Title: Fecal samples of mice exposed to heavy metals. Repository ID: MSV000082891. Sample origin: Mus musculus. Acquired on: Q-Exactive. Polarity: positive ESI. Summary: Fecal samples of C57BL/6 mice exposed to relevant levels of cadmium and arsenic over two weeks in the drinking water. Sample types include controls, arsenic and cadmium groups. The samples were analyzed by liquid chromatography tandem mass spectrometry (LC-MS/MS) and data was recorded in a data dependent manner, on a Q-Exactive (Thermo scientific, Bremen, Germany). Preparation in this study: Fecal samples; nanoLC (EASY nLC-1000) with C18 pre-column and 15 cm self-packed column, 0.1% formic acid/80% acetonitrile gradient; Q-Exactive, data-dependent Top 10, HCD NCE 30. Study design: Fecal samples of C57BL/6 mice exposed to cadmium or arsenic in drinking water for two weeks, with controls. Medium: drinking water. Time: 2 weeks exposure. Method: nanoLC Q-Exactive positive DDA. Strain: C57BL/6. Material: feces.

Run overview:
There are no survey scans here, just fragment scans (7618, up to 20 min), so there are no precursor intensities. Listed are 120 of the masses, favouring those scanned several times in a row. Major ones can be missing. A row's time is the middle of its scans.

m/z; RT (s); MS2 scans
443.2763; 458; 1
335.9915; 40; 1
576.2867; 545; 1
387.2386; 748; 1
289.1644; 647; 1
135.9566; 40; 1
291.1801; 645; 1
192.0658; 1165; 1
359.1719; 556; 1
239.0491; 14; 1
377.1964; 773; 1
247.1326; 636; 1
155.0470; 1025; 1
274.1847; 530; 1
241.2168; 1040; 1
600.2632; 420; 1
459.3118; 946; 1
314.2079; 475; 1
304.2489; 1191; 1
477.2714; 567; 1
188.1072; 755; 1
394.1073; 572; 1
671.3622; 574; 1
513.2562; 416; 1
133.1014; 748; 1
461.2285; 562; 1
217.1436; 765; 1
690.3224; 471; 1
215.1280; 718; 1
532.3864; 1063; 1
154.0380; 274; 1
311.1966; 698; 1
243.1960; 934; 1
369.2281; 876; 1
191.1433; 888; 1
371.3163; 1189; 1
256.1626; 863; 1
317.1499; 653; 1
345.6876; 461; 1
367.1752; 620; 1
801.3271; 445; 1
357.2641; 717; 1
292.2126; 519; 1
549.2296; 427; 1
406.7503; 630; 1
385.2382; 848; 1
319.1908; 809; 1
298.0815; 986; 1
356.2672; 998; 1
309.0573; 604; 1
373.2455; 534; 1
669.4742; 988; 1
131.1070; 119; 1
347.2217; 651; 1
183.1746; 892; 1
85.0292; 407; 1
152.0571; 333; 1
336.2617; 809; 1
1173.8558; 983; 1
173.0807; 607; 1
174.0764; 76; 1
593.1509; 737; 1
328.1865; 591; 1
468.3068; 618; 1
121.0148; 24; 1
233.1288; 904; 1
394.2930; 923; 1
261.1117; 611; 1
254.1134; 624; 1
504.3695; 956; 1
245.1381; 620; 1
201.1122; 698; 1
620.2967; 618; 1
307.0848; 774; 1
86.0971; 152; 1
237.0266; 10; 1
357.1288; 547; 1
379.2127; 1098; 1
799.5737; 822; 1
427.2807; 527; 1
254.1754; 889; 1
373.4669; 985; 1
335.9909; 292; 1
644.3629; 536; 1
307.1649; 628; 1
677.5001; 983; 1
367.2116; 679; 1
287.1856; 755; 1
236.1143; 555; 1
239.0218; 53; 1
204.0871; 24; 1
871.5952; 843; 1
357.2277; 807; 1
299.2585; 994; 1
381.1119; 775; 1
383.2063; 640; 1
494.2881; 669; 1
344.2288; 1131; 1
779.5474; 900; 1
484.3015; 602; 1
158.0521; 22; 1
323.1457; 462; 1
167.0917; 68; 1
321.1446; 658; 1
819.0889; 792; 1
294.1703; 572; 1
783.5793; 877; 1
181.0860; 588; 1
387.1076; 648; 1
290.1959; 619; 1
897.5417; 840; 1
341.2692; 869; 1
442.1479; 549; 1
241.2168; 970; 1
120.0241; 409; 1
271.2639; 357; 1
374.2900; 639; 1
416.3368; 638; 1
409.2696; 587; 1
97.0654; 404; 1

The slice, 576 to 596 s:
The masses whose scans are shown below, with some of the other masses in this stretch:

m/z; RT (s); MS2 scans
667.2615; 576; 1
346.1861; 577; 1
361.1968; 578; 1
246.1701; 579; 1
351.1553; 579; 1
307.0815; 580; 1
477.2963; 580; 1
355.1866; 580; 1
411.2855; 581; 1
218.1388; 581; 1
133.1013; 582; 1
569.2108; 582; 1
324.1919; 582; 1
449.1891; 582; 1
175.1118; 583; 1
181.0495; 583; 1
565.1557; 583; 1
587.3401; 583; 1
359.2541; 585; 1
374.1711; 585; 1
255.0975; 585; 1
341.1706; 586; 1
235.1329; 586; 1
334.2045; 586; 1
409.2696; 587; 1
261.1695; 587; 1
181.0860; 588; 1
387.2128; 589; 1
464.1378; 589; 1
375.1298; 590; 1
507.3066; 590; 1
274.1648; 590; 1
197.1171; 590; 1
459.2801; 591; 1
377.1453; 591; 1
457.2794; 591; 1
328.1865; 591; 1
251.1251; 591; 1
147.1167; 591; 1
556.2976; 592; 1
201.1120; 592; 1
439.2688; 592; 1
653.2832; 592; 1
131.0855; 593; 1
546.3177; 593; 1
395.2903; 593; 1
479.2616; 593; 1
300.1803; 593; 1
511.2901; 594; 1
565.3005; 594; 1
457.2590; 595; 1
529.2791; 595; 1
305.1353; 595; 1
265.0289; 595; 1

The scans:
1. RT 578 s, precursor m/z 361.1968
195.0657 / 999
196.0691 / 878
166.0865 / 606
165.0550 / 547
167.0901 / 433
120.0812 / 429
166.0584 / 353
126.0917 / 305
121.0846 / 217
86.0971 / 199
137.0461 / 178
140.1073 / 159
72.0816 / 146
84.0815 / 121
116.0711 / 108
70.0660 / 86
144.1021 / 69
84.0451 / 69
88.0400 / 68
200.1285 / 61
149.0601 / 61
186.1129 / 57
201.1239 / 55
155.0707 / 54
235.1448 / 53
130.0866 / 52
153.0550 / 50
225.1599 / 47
By mass alone: 120.0812 C8H10N+, 116.0711 C5H10NO2+, 88.0400 C3H6NO2+, 86.0971 C5H12N+, 84.0815 C5H10N+, 84.0451 C4H6NO+, 72.0816 C4H10N+, 70.0660 C4H8N+. Possible markers: 120.0812 (phenylalanine immonium), 86.0971 (leucine or isoleucine immonium). No formula scored well. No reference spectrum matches.

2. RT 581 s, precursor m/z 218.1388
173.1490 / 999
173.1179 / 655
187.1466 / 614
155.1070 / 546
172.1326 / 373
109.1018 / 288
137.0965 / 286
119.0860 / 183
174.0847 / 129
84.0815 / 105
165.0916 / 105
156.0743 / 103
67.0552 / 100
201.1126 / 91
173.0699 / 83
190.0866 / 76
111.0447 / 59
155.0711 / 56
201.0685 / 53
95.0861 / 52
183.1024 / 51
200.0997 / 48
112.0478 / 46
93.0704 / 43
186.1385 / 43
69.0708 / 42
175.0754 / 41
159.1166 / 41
Composition C10H20NO4+; not identified further.
Peak formulas, by exact mass: 67.0552 C5H7+; 69.0708 C5H9+; 84.0815 C5H10N+; 93.0704 C7H9+; 95.0861 C7H11+; 109.1018 C8H13+; 111.0447 C6H7O2+; 119.0860 C9H11+; 137.0965 C9H13O+; 155.0711 C8H11O3+; 155.1070 C9H15O2+ (loss of CH5NO2); 165.0916 C10H13O2+ (loss of 2 H2O + NH3); 173.1179 C9H17O3+ (loss of CH3NO); 183.1024 C10H15O3+ (loss of H2O + NH3); 201.1126 C10H17O4+ (loss of NH3)

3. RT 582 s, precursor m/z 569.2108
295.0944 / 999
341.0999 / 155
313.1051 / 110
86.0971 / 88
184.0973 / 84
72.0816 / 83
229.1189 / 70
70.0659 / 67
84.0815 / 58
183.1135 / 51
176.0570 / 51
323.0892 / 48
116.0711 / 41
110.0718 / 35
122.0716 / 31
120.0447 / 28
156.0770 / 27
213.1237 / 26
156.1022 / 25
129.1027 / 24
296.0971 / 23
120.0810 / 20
By mass alone: 86.0971 C5H12N+, 84.0815 C5H10N+, 72.0816 C4H10N+, 70.0659 C4H8N+. Formula candidates: C24H33N4O12+ 0.09. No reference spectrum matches.

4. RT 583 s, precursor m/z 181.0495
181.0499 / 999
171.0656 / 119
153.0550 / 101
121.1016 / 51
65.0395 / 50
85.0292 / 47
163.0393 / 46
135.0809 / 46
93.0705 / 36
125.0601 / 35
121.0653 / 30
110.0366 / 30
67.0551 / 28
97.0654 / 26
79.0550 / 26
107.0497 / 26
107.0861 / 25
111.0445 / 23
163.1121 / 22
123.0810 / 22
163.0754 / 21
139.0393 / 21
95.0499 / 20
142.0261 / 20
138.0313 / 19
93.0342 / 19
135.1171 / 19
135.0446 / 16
Tentatively Syringic acid, COc1cc(C(=O)O)cc(OC)c1O (C9H10O5, [M+H-H2O]+).
Structure candidates for C9H10O5 [M+H-H2O]+, most likely first: Syringic acid, COc1cc(C(=O)O)cc(OC)c1O 54%; 3-Hydroxy-4,5-dimethoxybenzoic acid, COc1cc(C(=O)O)cc(O)c1OC 4%; other 42%
Peak formulas, by exact mass: 65.0395 C5H5+; 67.0551 C5H7+; 79.0550 C6H7+; 85.0292 C4H5O2+ (loss of C5H4O2); 93.0342 C6H5O+ (loss of C3H4O3); 93.0705 C7H9+ (loss of C2O4); 95.0499 C6H7O+ (loss of C3H2O3); 97.0654 C6H9O+ (loss of C3O3); 107.0497 C7H7O+ (loss of C2H2O3); 110.0366 C6H6O2+•; 111.0445 C6H7O2+ (loss of C3H2O2); 125.0601 C7H9O2+ (loss of C2O2); 135.0446 C8H7O2+ (loss of CH2O2); 138.0313 C7H6O3+•; 139.0393 C7H7O3+ (loss of C2H2O); 142.0261 C6H6O4+•; 153.0550 C8H9O3+ (loss of CO); 163.0393 C9H7O3+ (loss of H2O); 181.0499 C9H9O4+ (precursor)

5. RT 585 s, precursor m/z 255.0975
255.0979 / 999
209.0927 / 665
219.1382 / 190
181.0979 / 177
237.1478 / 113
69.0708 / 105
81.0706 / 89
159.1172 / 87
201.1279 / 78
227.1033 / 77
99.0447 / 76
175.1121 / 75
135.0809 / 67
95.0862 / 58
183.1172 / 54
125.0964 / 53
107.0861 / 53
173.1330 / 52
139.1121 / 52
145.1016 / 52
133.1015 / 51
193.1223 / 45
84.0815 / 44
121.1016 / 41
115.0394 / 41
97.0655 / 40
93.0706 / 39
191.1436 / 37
Tentative composition C11H15N2O5+.
Peak formulas, by exact mass: 69.0708 C5H9+; 81.0706 C6H9+; 84.0815 C5H10N+; 93.0706 C7H9+; 95.0862 C7H11+; 97.0655 C6H9O+; 99.0447 C5H7O2+; 107.0861 C8H11+; 115.0394 C5H7O3+; 121.1016 C9H13+; 125.0964 C8H13O+; 133.1015 C10H13+; 135.0809 C9H11O+; 139.1121 C9H15O+; 181.0979 C9H13N2O2+ (loss of C2H2O3); 209.0927 C10H13N2O3+ (loss of CH2O2); 227.1033 C10H15N2O4+ (loss of CO); 255.0979 C11H15N2O5+ (precursor)

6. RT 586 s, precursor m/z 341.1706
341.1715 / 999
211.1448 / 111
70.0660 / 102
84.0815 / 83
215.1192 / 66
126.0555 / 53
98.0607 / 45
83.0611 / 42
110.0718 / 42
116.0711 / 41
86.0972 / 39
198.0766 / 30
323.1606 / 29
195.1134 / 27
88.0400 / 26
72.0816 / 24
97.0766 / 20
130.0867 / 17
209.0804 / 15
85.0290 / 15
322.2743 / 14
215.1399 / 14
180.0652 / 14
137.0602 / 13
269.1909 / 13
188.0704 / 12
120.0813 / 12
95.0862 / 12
Tentative composition C16H25N2O6+. This ion alone may not settle the call.
Peak formulas, by exact mass: 70.0660 C4H8N+; 72.0816 C4H10N+; 83.0611 C4H7N2+; 84.0815 C5H10N+; 85.0290 C4H5O2+; 86.0972 C5H12N+; 88.0400 C3H6NO2+; 95.0862 C7H11+; 97.0766 C5H9N2+; 98.0607 C5H8NO+; 116.0711 C5H10NO2+; 120.0813 C8H10N+; 126.0555 C6H8NO2+; 130.0867 C6H12NO2+; 137.0602 C8H9O2+; 195.1134 C10H15N2O2+; 198.0766 C9H12NO4+; 211.1448 C11H19N2O2+; 215.1192 C13H15N2O+; 215.1399 C10H19N2O3+; 323.1606 C16H23N2O5+ (loss of H2O); 341.1715 C16H25N2O6+ (precursor)

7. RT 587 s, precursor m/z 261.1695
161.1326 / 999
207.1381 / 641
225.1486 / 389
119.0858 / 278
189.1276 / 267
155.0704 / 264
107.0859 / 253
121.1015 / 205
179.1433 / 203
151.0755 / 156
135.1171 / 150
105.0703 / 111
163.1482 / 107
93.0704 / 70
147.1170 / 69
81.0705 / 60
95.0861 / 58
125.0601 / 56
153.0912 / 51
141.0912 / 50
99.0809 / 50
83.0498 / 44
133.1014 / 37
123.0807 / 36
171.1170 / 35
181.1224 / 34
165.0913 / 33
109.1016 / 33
C13H25O5+; most likely C13H24O5 as [M+H]+. No structure assigned.
Peak formulas, by exact mass: 81.0705 C6H9+; 83.0498 C5H7O+; 93.0704 C7H9+; 95.0861 C7H11+; 99.0809 C6H11O+; 105.0703 C8H9+; 107.0859 C8H11+; 119.0858 C9H11+; 121.1015 C9H13+; 125.0601 C7H9O2+; 135.1171 C10H15+; 141.0912 C8H13O2+; 147.1170 C11H15+; 161.1326 C12H17+; 163.1482 C12H19+; 179.1433 C12H19O+; 189.1276 C13H17O+; 207.1381 C13H19O2+ (loss of 3 H2O); 225.1486 C13H21O3+ (loss of 2 H2O)

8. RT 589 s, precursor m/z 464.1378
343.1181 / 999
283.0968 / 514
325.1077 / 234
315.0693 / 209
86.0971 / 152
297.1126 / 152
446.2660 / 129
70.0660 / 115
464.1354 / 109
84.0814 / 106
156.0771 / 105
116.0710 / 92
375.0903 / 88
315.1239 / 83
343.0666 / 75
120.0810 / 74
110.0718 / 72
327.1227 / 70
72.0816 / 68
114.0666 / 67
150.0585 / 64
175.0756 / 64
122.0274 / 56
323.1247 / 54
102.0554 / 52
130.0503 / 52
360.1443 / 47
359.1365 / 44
By mass alone: 156.0771 C6H10N3O2+, 130.0503 C5H8NO3+, 120.0810 C8H10N+, 116.0710 C5H10NO2+, 114.0666 C4H8N3O+, 110.0718 C5H8N3+, 102.0554 C4H8NO2+, 86.0971 C5H12N+, 84.0814 C5H10N+, 72.0816 C4H10N+, 70.0660 C4H8N+. Possible markers: 86.0971 (leucine or isoleucine immonium). No formula scored well. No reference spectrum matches.

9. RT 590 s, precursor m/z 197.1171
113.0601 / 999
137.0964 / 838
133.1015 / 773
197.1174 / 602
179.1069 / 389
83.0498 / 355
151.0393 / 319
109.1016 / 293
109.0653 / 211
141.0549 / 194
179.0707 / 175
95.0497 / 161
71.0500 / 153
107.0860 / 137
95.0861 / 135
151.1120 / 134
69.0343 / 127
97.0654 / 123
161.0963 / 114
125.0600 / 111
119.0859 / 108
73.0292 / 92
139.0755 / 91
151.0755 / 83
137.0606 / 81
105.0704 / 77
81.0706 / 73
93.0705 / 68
Level 3: related to the [M+H-H2O]+ ion of 3-hydroxy-4-decenoic acid, CCCCCC=CC(O)CC(=O)O, with +CO (+27.9949 Da). Ion formula C11H17O3+. The scaffold is a hypothesis.
Peak formulas, by exact mass: 69.0343 C4H5O+; 71.0500 C4H7O+; 81.0706 C6H9+; 83.0498 C5H7O+; 93.0705 C7H9+; 95.0497 C6H7O+; 95.0861 C7H11+; 97.0654 C6H9O+; 105.0704 C8H9+ (loss of C3H8O3); 107.0860 C8H11+ (loss of C3H6O3); 109.0653 C7H9O+ (loss of C4H8O2); 109.1016 C8H13+ (loss of C3H4O3); 113.0601 C6H9O2+ (loss of C5H8O); 125.0600 C7H9O2+ (loss of C4H8O); 133.1015 C10H13+ (loss of CH2O2 + H2O); 137.0606 C8H9O2+ (loss of C3H8O); 137.0964 C9H13O+ (loss of C2H4O2); 139.0755 C8H11O2+ (loss of C3H6O); 141.0549 C7H9O3+ (loss of C4H8); 151.0755 C9H11O2+ (loss of C2H6O); 151.1120 C10H15O+ (loss of CH2O2); 161.0963 C11H13O+ (loss of 2 H2O); 179.1069 C11H15O2+ (loss of H2O); 197.1174 C11H17O3+ (precursor)

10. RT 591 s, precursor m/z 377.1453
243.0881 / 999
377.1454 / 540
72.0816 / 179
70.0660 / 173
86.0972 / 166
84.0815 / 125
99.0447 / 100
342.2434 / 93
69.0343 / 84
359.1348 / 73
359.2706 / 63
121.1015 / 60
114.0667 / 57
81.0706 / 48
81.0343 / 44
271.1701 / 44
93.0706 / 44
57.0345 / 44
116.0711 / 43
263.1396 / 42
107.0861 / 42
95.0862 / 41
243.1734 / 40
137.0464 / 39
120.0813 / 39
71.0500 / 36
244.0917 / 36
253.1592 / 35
[M+H]+ of C17H20N4O6; probably Riboflavin, Cc1cc2nc3c(=O)[nH]c(=O)nc-3n(CC(O)C(O)C(O)CO)c2cc1C or a near isomer.
Structure candidates for C17H20N4O6 [M+H]+, most likely first: Riboflavin, Cc1cc2nc3c(=O)[nH]c(=O)nc-3n(CC(O)C(O)C(O)CO)c2cc1C 47%; Cc1cc2nc3[nH]c(=O)n(CC(O)C(O)C(O)CO)c(=O)c3nc2cc1C 7%; Cc1cc2nc(-c3nnco3)c(=O)n(CC(O)C(O)C(O)CO)c2cc1C 7%; Cc1cccc2c1nc1c(=O)n(C)c(=O)nc-1n2CC(O)C(O)C(O)CO 4%; other 35%
Peak formulas, by exact mass: 57.0345 C3H5O+; 69.0343 C4H5O+; 70.0660 C4H8N+; 72.0816 C4H10N+; 81.0343 C5H5O+; 81.0706 C6H9+; 84.0815 C5H10N+; 86.0972 C5H12N+; 93.0706 C7H9+; 95.0862 C7H11+; 99.0447 C5H7O2+; 107.0861 C8H11+; 114.0667 C4H8N3O+; 116.0711 C5H10NO2+; 121.1015 C9H13+; 263.1396 C14H19N2O3+; 377.1454 C17H21N4O6+ (precursor)

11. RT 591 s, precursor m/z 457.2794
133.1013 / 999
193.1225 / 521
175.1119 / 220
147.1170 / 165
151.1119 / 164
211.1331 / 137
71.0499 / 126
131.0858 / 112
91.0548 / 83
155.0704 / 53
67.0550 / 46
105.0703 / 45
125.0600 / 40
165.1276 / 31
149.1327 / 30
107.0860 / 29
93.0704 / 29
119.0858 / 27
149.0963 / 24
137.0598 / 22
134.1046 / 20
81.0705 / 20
Tentative composition C24H41O8+.
Peak formulas, by exact mass: 67.0550 C5H7+; 71.0499 C4H7O+; 91.0548 C7H7+; 105.0703 C8H9+; 131.0858 C10H11+; 133.1013 C10H13+; 147.1170 C11H15+; 151.1119 C10H15O+; 155.0704 C8H11O3+; 175.1119 C12H15O+; 193.1225 C12H17O2+; 211.1331 C12H19O3+

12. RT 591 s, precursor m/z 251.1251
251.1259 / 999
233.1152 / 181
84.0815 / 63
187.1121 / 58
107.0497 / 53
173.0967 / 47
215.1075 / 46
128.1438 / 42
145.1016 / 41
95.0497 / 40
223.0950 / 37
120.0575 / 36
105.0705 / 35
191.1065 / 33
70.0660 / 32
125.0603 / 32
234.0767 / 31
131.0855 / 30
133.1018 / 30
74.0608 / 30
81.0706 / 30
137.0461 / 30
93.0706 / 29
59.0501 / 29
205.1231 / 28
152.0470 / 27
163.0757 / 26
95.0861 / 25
Neutral losses: H2O to 233.1152, C2H4 to 223.0950. By mass alone: 125.0603 C7H9O2+, 95.0861 C7H11+, 95.0497 C6H7O+, 93.0706 C7H9+, 84.0815 C5H10N+, 81.0706 C6H9+, 74.0608 C3H8NO+, 70.0660 C4H8N+, 59.0501 C3H7O+. Possible markers: 84.0815 (lysine or pipecolate immonium), 70.0660 (proline immonium). No formula scored well. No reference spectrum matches.

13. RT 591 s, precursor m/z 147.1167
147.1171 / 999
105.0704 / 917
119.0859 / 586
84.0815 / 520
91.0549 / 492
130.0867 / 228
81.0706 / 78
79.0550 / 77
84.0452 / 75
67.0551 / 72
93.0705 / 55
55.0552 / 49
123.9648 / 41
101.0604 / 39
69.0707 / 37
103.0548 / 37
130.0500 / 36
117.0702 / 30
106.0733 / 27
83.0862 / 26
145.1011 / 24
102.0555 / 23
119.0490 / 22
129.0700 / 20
Neutral losses: C2H4 to 119.0859, C3H6 to 105.0704, C4H8 to 91.0549. By mass alone: 119.0859 C9H11+, 105.0704 C8H9+, 93.0705 C7H9+, 91.0549 C7H7+, 81.0706 C6H9+, 79.0550 C6H7+, 67.0551 C5H7+, 55.0552 C4H7+. Possible markers: 91.0549 (benzyl or tropylium). No formula scored well. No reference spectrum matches.

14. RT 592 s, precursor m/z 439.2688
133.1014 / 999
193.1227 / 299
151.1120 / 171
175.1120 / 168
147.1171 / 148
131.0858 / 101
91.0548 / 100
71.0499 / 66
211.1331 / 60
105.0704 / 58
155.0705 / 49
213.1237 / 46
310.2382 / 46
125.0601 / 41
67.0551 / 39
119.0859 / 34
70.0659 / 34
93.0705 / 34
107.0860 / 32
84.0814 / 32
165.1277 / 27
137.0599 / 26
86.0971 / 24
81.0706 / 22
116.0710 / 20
Tentative composition C24H39O7+. This ion alone may not settle the call.
Peak formulas, by exact mass: 71.0499 C4H7O+; 91.0548 C7H7+; 105.0704 C8H9+; 125.0601 C7H9O2+; 131.0858 C10H11+; 133.1014 C10H13+; 147.1171 C11H15+; 151.1120 C10H15O+; 155.0705 C8H11O3+; 175.1120 C12H15O+; 193.1227 C12H17O2+; 211.1331 C12H19O3+

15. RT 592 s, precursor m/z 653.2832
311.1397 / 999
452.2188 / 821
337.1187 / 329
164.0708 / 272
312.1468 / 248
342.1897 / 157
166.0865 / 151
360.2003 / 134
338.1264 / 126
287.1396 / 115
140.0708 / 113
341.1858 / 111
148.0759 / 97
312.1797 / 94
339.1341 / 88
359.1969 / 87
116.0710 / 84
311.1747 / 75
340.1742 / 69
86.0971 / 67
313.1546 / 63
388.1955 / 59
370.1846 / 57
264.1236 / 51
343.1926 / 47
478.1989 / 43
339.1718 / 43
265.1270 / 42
By mass alone: 116.0710 C5H10NO2+, 86.0971 C5H12N+. No formula scored well. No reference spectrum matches.

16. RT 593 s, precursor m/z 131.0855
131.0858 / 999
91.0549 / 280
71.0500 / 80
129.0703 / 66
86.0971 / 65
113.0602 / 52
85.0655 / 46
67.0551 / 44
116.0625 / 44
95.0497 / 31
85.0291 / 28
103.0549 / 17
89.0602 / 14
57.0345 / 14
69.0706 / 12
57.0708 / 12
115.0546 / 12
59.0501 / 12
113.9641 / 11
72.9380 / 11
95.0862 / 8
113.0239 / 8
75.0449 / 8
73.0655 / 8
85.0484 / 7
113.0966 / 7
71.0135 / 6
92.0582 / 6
By mass alone: 129.0703 C10H9+, 103.0549 C8H7+, 91.0549 C7H7+, 67.0551 C5H7+. Possible markers: 91.0549 (benzyl or tropylium). No formula scored well. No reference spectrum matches.

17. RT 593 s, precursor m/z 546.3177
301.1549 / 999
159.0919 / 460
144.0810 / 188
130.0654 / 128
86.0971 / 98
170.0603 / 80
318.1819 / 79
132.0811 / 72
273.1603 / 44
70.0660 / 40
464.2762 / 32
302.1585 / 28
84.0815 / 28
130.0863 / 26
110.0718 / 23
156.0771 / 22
By mass alone: 159.0919 C10H11N2+, 144.0810 C10H10N+, 132.0811 C9H10N+, 130.0654 C9H8N+, 86.0971 C5H12N+. Possible markers: 159.0919 (tryptophan immonium). Formula candidates: C29H44N3O7+ 0.33. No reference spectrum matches. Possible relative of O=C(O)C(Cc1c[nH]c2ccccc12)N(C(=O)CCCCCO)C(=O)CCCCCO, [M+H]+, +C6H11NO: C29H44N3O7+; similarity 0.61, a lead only.

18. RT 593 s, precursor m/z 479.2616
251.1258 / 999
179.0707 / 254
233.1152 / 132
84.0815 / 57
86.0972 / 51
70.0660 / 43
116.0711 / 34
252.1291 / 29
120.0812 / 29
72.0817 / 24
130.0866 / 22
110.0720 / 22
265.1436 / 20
Tentative composition C24H40NaO8+. This ion alone may not settle the call.
Peak formulas, by exact mass: 179.0707 C10H11O3+; 233.1152 C12H18NaO3+; 251.1258 C12H20NaO4+

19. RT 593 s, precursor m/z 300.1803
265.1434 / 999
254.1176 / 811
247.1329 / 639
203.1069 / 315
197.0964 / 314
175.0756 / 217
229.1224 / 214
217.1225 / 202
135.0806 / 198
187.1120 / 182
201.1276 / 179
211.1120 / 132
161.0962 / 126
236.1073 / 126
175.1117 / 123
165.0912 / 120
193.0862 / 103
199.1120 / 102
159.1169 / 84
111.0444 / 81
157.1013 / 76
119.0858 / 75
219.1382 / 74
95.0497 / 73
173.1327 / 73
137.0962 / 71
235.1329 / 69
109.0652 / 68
C15H26NO5+; most likely C15H22O5 as [M+NH4]+. No structure assigned.
Peak formulas, by exact mass: 95.0497 C6H7O+; 109.0652 C7H9O+; 111.0444 C6H7O2+; 119.0858 C9H11+; 135.0806 C9H11O+; 137.0962 C9H13O+; 157.1013 C12H13+; 159.1169 C12H15+; 161.0962 C11H13O+; 165.0912 C10H13O2+; 173.1327 C13H17+; 175.1117 C12H15O+; 187.1120 C13H15O+; 197.0964 C14H13O+; 199.1120 C14H15O+; 201.1276 C14H17O+; 203.1069 C13H15O2+; 211.1120 C15H15O+; 217.1225 C14H17O2+; 219.1382 C14H19O2+; 229.1224 C15H17O2+; 235.1329 C14H19O3+; 247.1329 C15H19O3+ (loss of 2 H2O + NH3)

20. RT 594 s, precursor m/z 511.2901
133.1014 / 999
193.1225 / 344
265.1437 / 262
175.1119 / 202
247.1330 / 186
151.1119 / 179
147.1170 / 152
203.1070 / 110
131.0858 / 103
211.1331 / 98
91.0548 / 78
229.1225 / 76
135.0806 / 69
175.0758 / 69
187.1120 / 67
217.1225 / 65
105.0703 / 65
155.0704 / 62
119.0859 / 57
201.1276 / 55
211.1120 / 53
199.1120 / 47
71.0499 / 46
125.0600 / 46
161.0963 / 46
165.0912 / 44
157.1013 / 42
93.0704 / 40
C26H40N4NaO5+; most likely C26H40N4O5 as [M+Na]+. No structure assigned. Likely class: Polypeptides. This ion alone may not settle the call.
Peak formulas, by exact mass: 71.0499 C4H7O+; 91.0548 C7H7+; 93.0704 C7H9+; 105.0703 C8H9+; 119.0859 C9H11+; 125.0600 C7H9O2+; 131.0858 C10H11+; 133.1014 C10H13+; 135.0806 C9H11O+; 147.1170 C11H15+; 151.1119 C10H15O+; 155.0704 C8H11O3+; 157.1013 C12H13+; 161.0963 C11H13O+; 165.0912 C10H13O2+; 175.0758 C11H11O2+; 175.1119 C12H15O+; 187.1120 C13H15O+; 193.1225 C12H17O2+; 199.1120 C14H15O+; 201.1276 C14H17O+; 203.1070 C13H15O2+; 211.1120 C15H15O+; 211.1331 C12H19O3+; 217.1225 C14H17O2+; 229.1225 C15H17O2+

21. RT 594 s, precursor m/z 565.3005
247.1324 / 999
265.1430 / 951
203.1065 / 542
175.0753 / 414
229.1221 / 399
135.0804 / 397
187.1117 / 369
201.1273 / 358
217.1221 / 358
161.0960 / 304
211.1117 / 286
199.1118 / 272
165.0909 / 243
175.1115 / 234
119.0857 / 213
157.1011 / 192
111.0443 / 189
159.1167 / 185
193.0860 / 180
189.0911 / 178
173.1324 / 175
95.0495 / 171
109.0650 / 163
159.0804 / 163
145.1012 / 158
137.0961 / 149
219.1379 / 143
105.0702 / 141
Comes out with scan 19, and the two masses fit one molecule, C15H22O5, as [M+NH4]+ there and [2M+H]+ here. That would make the ion C30H45O10+.
Peak formulas, by exact mass: 95.0495 C6H7O+; 105.0702 C8H9+; 109.0650 C7H9O+; 111.0443 C6H7O2+; 119.0857 C9H11+; 135.0804 C9H11O+; 137.0961 C9H13O+; 145.1012 C11H13+; 157.1011 C12H13+; 159.0804 C11H11O+; 159.1167 C12H15+; 161.0960 C11H13O+; 165.0909 C10H13O2+; 173.1324 C13H17+; 175.0753 C11H11O2+; 187.1117 C13H15O+; 189.0911 C12H13O2+; 193.0860 C11H13O3+; 199.1118 C14H15O+; 201.1273 C14H17O+; 211.1117 C15H15O+; 219.1379 C14H19O2+

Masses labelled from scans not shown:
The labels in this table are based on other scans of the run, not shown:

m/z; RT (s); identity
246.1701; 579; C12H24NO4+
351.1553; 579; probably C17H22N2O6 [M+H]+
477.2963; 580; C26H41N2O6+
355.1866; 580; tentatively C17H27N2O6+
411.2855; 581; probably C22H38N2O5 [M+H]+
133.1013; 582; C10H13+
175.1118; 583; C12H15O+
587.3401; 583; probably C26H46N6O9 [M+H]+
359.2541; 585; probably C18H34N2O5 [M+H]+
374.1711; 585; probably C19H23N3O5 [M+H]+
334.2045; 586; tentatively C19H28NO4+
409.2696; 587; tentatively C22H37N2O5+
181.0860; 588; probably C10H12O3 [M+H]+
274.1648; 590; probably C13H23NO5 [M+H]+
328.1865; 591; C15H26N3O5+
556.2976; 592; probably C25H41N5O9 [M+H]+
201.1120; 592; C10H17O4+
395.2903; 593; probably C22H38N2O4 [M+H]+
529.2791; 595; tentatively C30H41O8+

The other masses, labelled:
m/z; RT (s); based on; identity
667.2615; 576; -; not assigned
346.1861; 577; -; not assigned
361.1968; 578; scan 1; not assigned
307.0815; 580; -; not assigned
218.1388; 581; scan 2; C10H20NO4+
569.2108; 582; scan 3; not assigned
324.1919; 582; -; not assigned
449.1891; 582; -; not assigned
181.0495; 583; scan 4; tentatively Syringic acid, C9H10O5 [M+H-H2O]+
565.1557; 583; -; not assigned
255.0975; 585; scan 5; tentatively C11H15N2O5+
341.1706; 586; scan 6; tentatively C16H25N2O6+
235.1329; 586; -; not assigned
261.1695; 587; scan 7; probably C13H24O5 [M+H]+
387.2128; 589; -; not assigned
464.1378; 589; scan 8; not assigned
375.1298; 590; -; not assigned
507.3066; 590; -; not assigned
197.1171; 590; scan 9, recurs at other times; C11H17O3+ (perhaps background, or a peak's tail)
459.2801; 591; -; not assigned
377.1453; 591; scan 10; likely Riboflavin or an isomer, C17H20N4O6 [M+H]+
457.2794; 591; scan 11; tentatively C24H41O8+
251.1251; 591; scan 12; not assigned
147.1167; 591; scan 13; not assigned
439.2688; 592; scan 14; tentatively C24H39O7+
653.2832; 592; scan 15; not assigned
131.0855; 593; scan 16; not assigned
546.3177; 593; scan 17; not assigned
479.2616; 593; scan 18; tentatively C24H40NaO8+
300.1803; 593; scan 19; probably C15H22O5 [M+NH4]+
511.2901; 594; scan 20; probably C26H40N4O5 [M+Na]+
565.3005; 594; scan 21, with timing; probably [2M+H]+ of the molecule that gives 300.1803 (C15H22O5)
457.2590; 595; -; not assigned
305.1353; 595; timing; probably [M+Na]+ of the molecule that gives 300.1803 (C15H22O5)
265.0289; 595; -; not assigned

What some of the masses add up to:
- At 593 s, 3 masses probably come from one molecule, C15H22O5: 300.1803 [M+NH4]+, 305.1353 [M+Na]+ and 565.3005 [2M+H]+.